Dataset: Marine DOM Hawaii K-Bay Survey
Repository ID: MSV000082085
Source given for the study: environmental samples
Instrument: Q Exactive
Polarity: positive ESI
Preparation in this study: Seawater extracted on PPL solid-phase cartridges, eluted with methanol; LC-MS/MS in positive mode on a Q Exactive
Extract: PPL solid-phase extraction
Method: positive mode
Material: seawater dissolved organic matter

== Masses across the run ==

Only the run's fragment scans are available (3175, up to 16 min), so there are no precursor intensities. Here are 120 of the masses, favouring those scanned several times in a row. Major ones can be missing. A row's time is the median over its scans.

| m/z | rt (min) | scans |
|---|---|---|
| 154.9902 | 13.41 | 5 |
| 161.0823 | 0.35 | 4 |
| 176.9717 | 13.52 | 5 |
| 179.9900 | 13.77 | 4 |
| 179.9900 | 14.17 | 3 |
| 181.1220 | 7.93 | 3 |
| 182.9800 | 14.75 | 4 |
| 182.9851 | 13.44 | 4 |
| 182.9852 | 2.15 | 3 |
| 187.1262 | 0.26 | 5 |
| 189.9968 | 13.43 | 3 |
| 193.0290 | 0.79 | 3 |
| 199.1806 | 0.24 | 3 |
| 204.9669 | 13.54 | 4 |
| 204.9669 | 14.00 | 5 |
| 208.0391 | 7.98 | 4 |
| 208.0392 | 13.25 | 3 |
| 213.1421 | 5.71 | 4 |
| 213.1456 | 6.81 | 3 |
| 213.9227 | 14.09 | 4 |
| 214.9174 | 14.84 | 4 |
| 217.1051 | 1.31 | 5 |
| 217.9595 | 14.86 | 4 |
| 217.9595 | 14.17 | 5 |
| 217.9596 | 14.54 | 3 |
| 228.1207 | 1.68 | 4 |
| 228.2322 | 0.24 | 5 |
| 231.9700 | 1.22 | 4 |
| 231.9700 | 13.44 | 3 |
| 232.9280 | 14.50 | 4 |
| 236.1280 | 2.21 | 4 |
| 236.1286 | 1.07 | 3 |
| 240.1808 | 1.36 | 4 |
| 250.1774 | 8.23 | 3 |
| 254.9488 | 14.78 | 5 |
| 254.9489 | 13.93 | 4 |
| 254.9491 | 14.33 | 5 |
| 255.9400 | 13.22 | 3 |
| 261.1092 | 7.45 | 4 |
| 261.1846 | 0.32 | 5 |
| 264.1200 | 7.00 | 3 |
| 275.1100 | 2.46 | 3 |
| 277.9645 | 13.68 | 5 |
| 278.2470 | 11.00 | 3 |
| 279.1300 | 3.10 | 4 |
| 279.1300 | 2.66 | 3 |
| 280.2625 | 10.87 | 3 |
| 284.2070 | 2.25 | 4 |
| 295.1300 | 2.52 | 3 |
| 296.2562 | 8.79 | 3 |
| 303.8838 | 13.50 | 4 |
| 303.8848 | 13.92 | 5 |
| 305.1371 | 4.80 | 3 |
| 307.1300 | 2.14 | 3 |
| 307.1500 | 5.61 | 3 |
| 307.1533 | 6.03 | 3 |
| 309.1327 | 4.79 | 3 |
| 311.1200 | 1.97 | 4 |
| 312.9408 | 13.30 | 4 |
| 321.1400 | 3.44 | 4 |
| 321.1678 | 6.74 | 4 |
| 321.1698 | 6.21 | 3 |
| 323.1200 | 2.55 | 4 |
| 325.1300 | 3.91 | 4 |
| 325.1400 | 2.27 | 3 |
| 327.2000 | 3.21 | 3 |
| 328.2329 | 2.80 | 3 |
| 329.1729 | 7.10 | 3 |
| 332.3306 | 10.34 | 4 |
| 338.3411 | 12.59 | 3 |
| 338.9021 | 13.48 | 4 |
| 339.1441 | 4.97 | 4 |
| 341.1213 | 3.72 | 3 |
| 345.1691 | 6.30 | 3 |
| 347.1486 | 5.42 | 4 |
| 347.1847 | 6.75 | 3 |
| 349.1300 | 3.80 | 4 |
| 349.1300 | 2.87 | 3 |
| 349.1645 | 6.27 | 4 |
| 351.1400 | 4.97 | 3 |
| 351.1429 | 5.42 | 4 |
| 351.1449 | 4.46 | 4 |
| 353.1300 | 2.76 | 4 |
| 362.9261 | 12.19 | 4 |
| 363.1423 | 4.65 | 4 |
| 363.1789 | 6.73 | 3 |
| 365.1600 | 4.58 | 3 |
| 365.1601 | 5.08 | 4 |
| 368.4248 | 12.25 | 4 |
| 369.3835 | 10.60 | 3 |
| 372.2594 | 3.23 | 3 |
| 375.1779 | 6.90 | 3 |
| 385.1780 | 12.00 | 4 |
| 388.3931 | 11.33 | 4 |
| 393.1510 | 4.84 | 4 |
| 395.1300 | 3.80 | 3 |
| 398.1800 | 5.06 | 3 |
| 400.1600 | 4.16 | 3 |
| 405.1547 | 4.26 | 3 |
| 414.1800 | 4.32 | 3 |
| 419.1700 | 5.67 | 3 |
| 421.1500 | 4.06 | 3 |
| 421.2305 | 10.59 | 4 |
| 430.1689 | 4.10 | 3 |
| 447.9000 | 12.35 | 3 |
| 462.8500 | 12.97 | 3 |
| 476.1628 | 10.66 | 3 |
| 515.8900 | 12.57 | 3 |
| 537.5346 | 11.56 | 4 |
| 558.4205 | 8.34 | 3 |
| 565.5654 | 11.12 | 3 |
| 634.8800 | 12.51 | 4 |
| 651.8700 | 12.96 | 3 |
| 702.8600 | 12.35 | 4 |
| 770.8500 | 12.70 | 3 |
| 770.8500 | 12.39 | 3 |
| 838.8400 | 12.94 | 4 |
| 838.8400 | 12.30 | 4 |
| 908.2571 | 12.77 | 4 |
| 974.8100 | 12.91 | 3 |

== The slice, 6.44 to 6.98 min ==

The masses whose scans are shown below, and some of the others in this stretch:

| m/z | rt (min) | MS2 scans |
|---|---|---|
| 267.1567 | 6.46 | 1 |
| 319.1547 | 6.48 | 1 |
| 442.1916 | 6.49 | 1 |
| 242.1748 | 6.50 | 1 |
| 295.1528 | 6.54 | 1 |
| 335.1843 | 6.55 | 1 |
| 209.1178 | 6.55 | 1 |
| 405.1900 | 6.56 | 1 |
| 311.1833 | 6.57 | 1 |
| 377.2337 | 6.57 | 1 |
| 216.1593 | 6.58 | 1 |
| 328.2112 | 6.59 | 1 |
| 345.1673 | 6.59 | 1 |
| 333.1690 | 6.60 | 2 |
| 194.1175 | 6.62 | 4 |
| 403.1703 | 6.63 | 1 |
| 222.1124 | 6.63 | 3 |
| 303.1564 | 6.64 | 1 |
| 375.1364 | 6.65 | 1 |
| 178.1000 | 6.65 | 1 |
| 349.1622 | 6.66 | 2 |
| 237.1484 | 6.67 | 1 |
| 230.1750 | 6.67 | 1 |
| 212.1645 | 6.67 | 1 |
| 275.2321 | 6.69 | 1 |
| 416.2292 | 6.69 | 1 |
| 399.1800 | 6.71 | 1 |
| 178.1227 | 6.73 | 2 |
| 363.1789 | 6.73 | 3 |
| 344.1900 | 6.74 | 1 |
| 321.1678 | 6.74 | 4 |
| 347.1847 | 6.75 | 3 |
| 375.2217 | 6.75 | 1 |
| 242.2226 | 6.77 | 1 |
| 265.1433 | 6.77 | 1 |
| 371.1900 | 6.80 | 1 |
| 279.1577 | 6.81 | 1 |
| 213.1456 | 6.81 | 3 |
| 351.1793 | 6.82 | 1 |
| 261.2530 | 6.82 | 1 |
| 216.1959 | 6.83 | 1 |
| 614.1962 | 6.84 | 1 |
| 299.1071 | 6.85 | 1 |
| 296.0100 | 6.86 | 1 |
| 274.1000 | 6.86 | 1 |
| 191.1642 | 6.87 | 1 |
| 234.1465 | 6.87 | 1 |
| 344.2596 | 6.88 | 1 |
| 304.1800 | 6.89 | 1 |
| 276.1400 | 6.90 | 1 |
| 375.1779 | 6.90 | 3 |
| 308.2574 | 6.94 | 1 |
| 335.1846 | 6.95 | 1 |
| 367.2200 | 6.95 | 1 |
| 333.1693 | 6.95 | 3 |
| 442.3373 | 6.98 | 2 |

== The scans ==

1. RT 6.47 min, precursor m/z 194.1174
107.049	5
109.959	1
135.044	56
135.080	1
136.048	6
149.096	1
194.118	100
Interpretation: The ion is C11H16NO2+. (p = 0.99).
Peak assignments:
- 194.118 = C11H16NO2+ precursor
- 135.044 = C8H7O2+
- 107.049 = C7H7O+

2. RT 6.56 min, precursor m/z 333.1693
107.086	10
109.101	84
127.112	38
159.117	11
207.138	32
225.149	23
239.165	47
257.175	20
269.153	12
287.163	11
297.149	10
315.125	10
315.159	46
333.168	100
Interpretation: The ion is C19H25O5+. (p = 0.99).
Peak assignments:
- 333.168 = C19H25O5+ precursor
- 315.159 = C19H23O4+
- 297.149 = C19H21O3+
- 287.163 = C18H23O3+
- 269.153 = C18H21O2+
- 225.149 = C13H21O3+
- 207.138 = C13H19O2+
- 159.117 = C12H15+
- 127.112 = C8H15O+
- 109.101 = C8H13+
- 107.086 = C8H11+

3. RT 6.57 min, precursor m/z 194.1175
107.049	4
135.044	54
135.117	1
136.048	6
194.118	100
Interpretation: The ion is C11H16NO2+. (p = 0.99).
Peak assignments:
- 194.118 = C11H16NO2+ precursor
- 135.044 = C8H7O2+
- 107.049 = C7H7O+

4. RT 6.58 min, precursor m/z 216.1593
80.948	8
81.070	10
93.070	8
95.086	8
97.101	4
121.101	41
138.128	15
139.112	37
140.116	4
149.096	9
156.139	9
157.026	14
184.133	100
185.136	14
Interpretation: Likely formula C11H21NO3 ([M+H]+, ion C11H22NO3+). (p = 0.98). Class: Fatty Acyls.
Peak assignments:
- 184.133 = C10H18NO2+
- 156.139 = C9H18NO+
- 149.096 = C10H13O+
- 139.112 = C9H15O+
- 138.128 = C9H16N+
- 121.101 = C9H13+
- 97.101 = C7H13+
- 95.086 = C7H11+
- 93.070 = C7H9+
- 81.070 = C6H9+

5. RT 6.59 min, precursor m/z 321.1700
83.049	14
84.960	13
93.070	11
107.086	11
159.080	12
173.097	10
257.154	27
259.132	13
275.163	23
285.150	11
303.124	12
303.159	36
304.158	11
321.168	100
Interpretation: Likely formula C18H24O5 ([M+H]+, ion C18H25O5+). (p = 0.79).
Peak assignments:
- 321.168 = C18H25O5+ precursor
- 303.159 = C18H23O4+
- 285.150 = C18H21O3+
- 275.163 = C17H23O3+
- 259.132 = C16H19O3+
- 257.154 = C17H21O2+
- 173.097 = C12H13O+
- 159.080 = C11H11O+
- 107.086 = C8H11+
- 93.070 = C7H9+
- 83.049 = C5H7O+

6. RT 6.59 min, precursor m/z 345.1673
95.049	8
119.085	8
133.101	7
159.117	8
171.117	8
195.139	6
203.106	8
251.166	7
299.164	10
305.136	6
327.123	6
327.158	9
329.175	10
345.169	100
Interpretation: The ion is C20H25O5+. This scan alone may not settle the call. (p = 0.94).
Peak assignments:
- 345.169 = C20H25O5+ precursor
- 327.158 = C20H23O4+
- 299.164 = C19H23O3+
- 203.106 = C13H15O2+
- 195.139 = C12H19O2+
- 171.117 = C13H15+
- 159.117 = C12H15+
- 133.101 = C10H13+
- 119.085 = C9H11+
- 95.049 = C6H7O+

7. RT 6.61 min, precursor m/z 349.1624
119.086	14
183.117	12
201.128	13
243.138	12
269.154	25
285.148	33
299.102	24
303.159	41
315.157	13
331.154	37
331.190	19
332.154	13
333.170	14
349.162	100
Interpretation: Tentative composition C19H25O6+. (p = 0.63).
Peak assignments:
- 349.162 = C19H25O6+ precursor
- 331.154 = C19H23O5+
- 303.159 = C18H23O4+
- 285.148 = C18H21O3+
- 269.154 = C18H21O2+
- 243.138 = C16H19O2+
- 201.128 = C14H17O+
- 183.117 = C14H15+
- 119.086 = C9H11+

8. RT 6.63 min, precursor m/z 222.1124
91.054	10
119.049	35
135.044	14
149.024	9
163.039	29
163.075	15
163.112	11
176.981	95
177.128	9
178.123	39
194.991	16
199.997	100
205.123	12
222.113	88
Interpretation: Tentative composition C12H16NO3+.

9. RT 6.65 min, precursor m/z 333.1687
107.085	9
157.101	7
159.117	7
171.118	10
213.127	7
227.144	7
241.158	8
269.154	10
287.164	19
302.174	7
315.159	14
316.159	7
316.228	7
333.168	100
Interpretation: The ion is C19H25O5+. (p = 0.99).
Peak assignments:
- 333.168 = C19H25O5+ precursor
- 315.159 = C19H23O4+
- 287.164 = C18H23O3+
- 269.154 = C18H21O2+
- 241.158 = C17H21O+
- 227.144 = C16H19O+
- 213.127 = C15H17O+
- 171.118 = C13H15+
- 159.117 = C12H15+
- 157.101 = C12H13+
- 107.085 = C8H11+

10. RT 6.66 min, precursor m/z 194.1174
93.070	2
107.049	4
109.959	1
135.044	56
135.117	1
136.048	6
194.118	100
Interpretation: The ion is C11H16NO2+. (p = 0.99).
Peak assignments:
- 194.118 = C11H16NO2+ precursor
- 135.044 = C8H7O2+
- 107.049 = C7H7O+

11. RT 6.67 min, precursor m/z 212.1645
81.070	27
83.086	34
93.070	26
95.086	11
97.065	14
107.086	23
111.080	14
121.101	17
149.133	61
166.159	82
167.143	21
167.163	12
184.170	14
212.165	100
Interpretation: The ion is C12H22NO2+. (p = 1.00).
Peak assignments:
- 212.165 = C12H22NO2+ precursor
- 184.170 = C11H22NO+
- 167.143 = C11H19O+
- 166.159 = C11H20N+
- 149.133 = C11H17+
- 121.101 = C9H13+
- 111.080 = C7H11O+
- 107.086 = C8H11+
- 97.065 = C6H9O+
- 95.086 = C7H11+
- 93.070 = C7H9+
- 83.086 = C6H11+
- 81.070 = C6H9+

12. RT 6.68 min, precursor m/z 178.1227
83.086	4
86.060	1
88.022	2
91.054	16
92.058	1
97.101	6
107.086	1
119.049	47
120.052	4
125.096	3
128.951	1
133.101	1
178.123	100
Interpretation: The ion is C11H16NO+. (p = 1.00).
Peak assignments:
- 178.123 = C11H16NO+ precursor
- 125.096 = C8H13O+
- 119.049 = C8H7O+
- 97.101 = C7H13+
- 91.054 = C7H7+
- 83.086 = C6H11+
Structure candidates for C11H16NO [M]+, most likely first:
- 0.26 trimethyl(phenacyl)azanium, C[N+](C)(C)CC(=O)c1ccccc1
- 0.74 none of these

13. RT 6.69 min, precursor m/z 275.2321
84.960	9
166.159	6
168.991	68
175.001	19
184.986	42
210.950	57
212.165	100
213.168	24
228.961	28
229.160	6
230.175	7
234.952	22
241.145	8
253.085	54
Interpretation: Not annotated.

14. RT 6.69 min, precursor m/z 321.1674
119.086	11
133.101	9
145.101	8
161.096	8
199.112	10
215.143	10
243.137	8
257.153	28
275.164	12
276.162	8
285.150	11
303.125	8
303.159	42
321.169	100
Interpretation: Tentative composition C18H25O5+. (p = 0.60).
Peak assignments:
- 321.169 = C18H25O5+ precursor
- 303.159 = C18H23O4+
- 285.150 = C18H21O3+
- 275.164 = C17H23O3+
- 257.153 = C17H21O2+
- 243.137 = C16H19O2+
- 215.143 = C15H19O+
- 199.112 = C14H15O+
- 161.096 = C11H13O+
- 145.101 = C11H13+
- 133.101 = C10H13+
- 119.086 = C9H11+

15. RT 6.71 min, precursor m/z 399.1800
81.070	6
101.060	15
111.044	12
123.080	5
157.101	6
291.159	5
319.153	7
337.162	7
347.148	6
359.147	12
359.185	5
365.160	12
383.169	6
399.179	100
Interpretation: Tentative composition C23H27O6+. (p = 0.60).
Peak assignments:
- 399.179 = C23H27O6+ precursor
- 359.147 = C20H23O6+
- 347.148 = C19H23O6+
- 319.153 = C18H23O5+
- 291.159 = C17H23O4+
- 157.101 = C12H13+
- 123.080 = C8H11O+
- 111.044 = C6H7O2+
- 101.060 = C5H9O2+
- 81.070 = C6H9+

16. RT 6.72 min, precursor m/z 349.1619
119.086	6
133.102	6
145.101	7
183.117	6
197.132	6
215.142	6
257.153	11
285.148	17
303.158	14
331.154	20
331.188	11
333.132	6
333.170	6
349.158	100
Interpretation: Precursor loses CH2O2 to 303.158, CH2O2 + H2O to 285.148. Ranked ion formulas (unconfirmed): C19H25O6+, score 0.75. Top candidate: [M+H]+ of C19H24O6. Under C19H25O6+: assigned ions: 333.132 C18H21O6+, 331.154 C19H23O5+, 303.158 C18H23O4+, 285.148 C18H21O3+, 257.153 C17H21O2+, 215.142 C15H19O+, 197.132 C15H17+, 183.117 C14H15+, 145.101 C11H13+, 133.102 C10H13+, 119.086 C9H11+.

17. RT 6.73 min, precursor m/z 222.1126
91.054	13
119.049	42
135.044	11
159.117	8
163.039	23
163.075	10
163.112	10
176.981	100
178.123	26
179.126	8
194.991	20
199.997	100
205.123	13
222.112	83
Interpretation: Tentative composition C12H16NO3+. This scan alone may not settle the call. Much of the strong signal is not assigned to this ion.

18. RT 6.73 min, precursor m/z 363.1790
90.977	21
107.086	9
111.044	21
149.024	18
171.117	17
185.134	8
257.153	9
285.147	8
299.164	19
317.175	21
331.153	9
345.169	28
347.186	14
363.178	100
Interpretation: Likely formula C20H26O6 ([M+H]+, ion C20H27O6+). (p = 0.79).
Peak assignments:
- 363.178 = C20H27O6+ precursor
- 345.169 = C20H25O5+
- 331.153 = C19H23O5+
- 317.175 = C19H25O4+
- 299.164 = C19H23O3+
- 285.147 = C18H21O3+
- 257.153 = C17H21O2+
- 185.134 = C14H17+
- 171.117 = C13H15+
- 149.024 = C8H5O3+
- 111.044 = C6H7O2+
- 107.086 = C8H11+

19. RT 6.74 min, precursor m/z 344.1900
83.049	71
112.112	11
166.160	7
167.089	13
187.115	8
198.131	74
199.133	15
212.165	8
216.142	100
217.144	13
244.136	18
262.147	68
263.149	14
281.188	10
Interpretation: Likely formula C17H29NO4S ([M+H]+, ion C17H30NO4S+). (p = 0.85).
Peak assignments:
- 262.147 = C12H24NO3S+
- 244.136 = C12H22NO2S+
- 216.142 = C11H22NOS+
- 212.165 = C12H22NO2+
- 198.131 = C11H20NS+
- 187.115 = C10H19OS+
- 167.089 = C10H15S+
- 166.160 = C11H20N+
- 112.112 = C7H14N+
- 83.049 = C5H7O+

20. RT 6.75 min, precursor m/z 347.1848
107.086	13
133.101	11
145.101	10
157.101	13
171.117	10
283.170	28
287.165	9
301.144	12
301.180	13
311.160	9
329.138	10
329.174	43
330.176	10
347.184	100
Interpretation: The ion is C20H27O5+. (p = 0.99).
Peak assignments:
- 347.184 = C20H27O5+ precursor
- 329.174 = C20H25O4+
- 301.180 = C19H25O3+
- 301.144 = C18H21O4+
- 287.165 = C18H23O3+
- 283.170 = C19H23O2+
- 171.117 = C13H15+
- 157.101 = C12H13+
- 145.101 = C11H13+
- 133.101 = C10H13+
- 107.086 = C8H11+

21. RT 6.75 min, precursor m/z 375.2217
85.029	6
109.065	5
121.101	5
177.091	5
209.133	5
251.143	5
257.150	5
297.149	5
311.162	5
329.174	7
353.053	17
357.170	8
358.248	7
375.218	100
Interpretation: By mass alone: 121.101 C9H13+, 85.029 C4H5O2+.

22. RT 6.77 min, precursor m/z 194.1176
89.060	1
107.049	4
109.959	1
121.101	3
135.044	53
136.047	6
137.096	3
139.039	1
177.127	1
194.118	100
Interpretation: The ion is C11H16NO2+. (p = 0.99).
Peak assignments:
- 194.118 = C11H16NO2+ precursor
- 137.096 = C9H13O+
- 135.044 = C8H7O2+
- 121.101 = C9H13+
- 107.049 = C7H7O+

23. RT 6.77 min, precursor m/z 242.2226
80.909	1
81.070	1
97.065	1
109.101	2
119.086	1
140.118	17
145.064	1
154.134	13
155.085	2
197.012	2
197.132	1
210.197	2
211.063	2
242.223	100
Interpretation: Likely formula C13H27N3O ([M+H]+, ion C13H28N3O+). (p = 0.82).
Peak assignments:
- 242.223 = C13H28N3O+ precursor
- 210.197 = C12H24N3+
- 154.134 = C8H16N3+
- 140.118 = C7H14N3+
- 119.086 = C9H11+
- 109.101 = C8H13+
- 97.065 = C6H9O+
- 81.070 = C6H9+

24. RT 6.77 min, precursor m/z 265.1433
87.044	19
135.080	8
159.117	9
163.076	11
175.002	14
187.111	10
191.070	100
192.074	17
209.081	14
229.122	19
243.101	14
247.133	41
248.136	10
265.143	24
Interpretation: The ion is C15H21O4+. (p = 1.00).
Peak assignments:
- 265.143 = C15H21O4+ precursor
- 247.133 = C15H19O3+
- 229.122 = C15H17O2+
- 209.081 = C11H13O4+
- 191.070 = C11H11O3+
- 187.111 = C13H15O+
- 163.076 = C10H11O2+
- 159.117 = C12H15+
- 135.080 = C9H11O+
- 87.044 = C4H7O2+

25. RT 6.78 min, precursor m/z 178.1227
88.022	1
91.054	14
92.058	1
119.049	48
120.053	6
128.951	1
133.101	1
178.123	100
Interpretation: The ion is C11H16NO+. (p = 1.00).
Peak assignments:
- 178.123 = C11H16NO+ precursor
- 119.049 = C8H7O+
- 91.054 = C7H7+

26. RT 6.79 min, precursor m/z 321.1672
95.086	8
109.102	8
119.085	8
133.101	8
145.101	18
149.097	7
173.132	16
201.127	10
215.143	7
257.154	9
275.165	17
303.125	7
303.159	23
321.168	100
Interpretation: Tentative composition C18H25O5+. This scan alone may not settle the call. (p = 0.60).
Peak assignments:
- 321.168 = C18H25O5+ precursor
- 303.159 = C18H23O4+
- 275.165 = C17H23O3+
- 257.154 = C17H21O2+
- 215.143 = C15H19O+
- 201.127 = C14H17O+
- 173.132 = C13H17+
- 149.097 = C10H13O+
- 145.101 = C11H13+
- 133.101 = C10H13+
- 119.085 = C9H11+
- 109.102 = C8H13+
- 95.086 = C7H11+

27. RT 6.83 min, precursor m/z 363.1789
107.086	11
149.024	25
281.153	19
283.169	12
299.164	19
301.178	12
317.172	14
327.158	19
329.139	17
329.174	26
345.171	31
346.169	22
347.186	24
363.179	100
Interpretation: Likely formula C20H26O6 ([M+H]+, ion C20H27O6+). (p = 0.72).
Peak assignments:
- 363.179 = C20H27O6+ precursor
- 345.171 = C20H25O5+
- 329.139 = C19H21O5+
- 327.158 = C20H23O4+
- 301.178 = C19H25O3+
- 299.164 = C19H23O3+
- 283.169 = C19H23O2+
- 281.153 = C19H21O2+
- 149.024 = C8H5O3+
- 107.086 = C8H11+

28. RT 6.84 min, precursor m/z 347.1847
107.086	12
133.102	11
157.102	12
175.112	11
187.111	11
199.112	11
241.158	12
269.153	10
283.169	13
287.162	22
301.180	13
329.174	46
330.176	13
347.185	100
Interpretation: The ion is C20H27O5+. (p = 1.00).
Peak assignments:
- 347.185 = C20H27O5+ precursor
- 329.174 = C20H25O4+
- 301.180 = C19H25O3+
- 283.169 = C19H23O2+
- 269.153 = C18H21O2+
- 241.158 = C17H21O+
- 199.112 = C14H15O+
- 187.111 = C13H15O+
- 175.112 = C12H15O+
- 157.102 = C12H13+
- 133.102 = C10H13+
- 107.086 = C8H11+

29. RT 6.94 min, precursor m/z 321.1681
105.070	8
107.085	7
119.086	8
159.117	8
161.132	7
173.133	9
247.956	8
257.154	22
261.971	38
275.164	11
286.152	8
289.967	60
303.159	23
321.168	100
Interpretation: Tentative composition C18H25O5+. (p = 0.63).
Peak assignments:
- 321.168 = C18H25O5+ precursor
- 303.159 = C18H23O4+
- 275.164 = C17H23O3+
- 257.154 = C17H21O2+
- 173.133 = C13H17+
- 161.132 = C12H17+
- 159.117 = C12H15+
- 119.086 = C9H11+
- 107.085 = C8H11+
- 105.070 = C8H9+

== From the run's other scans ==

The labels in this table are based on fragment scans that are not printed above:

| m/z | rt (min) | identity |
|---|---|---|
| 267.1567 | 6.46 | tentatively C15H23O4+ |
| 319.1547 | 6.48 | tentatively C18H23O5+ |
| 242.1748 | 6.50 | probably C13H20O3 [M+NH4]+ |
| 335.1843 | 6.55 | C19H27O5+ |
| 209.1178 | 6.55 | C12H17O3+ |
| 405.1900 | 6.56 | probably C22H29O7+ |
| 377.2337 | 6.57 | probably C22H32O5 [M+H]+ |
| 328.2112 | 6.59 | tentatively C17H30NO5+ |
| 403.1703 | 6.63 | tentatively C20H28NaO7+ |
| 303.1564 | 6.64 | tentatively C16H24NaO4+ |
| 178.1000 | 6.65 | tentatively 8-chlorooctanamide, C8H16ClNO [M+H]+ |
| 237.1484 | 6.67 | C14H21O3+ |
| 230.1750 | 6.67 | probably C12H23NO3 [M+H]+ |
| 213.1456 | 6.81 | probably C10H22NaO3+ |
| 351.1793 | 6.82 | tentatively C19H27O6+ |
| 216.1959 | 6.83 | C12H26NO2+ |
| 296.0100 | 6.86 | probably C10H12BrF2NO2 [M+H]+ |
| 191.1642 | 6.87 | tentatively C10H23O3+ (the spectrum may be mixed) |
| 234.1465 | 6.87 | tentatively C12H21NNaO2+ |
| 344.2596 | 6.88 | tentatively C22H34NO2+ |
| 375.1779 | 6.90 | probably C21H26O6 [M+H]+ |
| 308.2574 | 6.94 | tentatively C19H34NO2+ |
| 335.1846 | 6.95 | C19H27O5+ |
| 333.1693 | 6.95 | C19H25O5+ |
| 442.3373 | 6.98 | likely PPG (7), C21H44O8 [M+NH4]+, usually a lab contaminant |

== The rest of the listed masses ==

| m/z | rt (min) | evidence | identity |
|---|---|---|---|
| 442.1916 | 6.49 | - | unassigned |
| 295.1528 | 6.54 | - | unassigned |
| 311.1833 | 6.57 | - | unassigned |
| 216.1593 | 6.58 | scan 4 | probably C11H21NO3 [M+H]+ |
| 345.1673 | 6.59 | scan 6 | probably C20H25O5+ |
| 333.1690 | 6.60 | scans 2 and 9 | C19H25O5+ |
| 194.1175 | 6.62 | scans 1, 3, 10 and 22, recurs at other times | C11H16NO2+ (perhaps background, or a peak's tail) |
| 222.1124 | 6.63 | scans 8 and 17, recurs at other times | tentatively C12H16NO3+ (perhaps background, or a peak's tail) |
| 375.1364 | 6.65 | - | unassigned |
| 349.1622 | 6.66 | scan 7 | tentatively C19H25O6+ |
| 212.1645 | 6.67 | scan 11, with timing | probably [M+H-H2O]+ of the molecule that gives 230.1750 (C12H23NO3) |
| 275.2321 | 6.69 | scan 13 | unassigned |
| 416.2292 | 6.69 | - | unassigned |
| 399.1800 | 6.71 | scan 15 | tentatively C23H27O6+ |
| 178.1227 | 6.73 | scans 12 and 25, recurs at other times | C11H16NO+ (perhaps background, or a peak's tail) |
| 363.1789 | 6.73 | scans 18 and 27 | probably C20H26O6 [M+H]+ |
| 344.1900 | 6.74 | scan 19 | probably C17H29NO4S [M+H]+ |
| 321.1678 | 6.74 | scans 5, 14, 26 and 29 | probably C18H24O5 [M+H]+ |
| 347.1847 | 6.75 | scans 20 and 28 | C20H27O5+ |
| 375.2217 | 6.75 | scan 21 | unassigned |
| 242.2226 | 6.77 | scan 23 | probably C13H27N3O [M+H]+ |
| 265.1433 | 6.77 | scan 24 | C15H21O4+ |
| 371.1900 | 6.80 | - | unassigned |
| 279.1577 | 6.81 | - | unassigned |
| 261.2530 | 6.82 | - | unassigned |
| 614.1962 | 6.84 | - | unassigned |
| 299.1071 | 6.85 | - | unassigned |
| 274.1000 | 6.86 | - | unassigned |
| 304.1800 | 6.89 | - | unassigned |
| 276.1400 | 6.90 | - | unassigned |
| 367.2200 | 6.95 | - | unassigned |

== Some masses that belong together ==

- At 6.67 min, 2 masses probably come from one molecule, C12H23NO3: 230.1750 [M+H]+ and 212.1645 [M+H-H2O]+.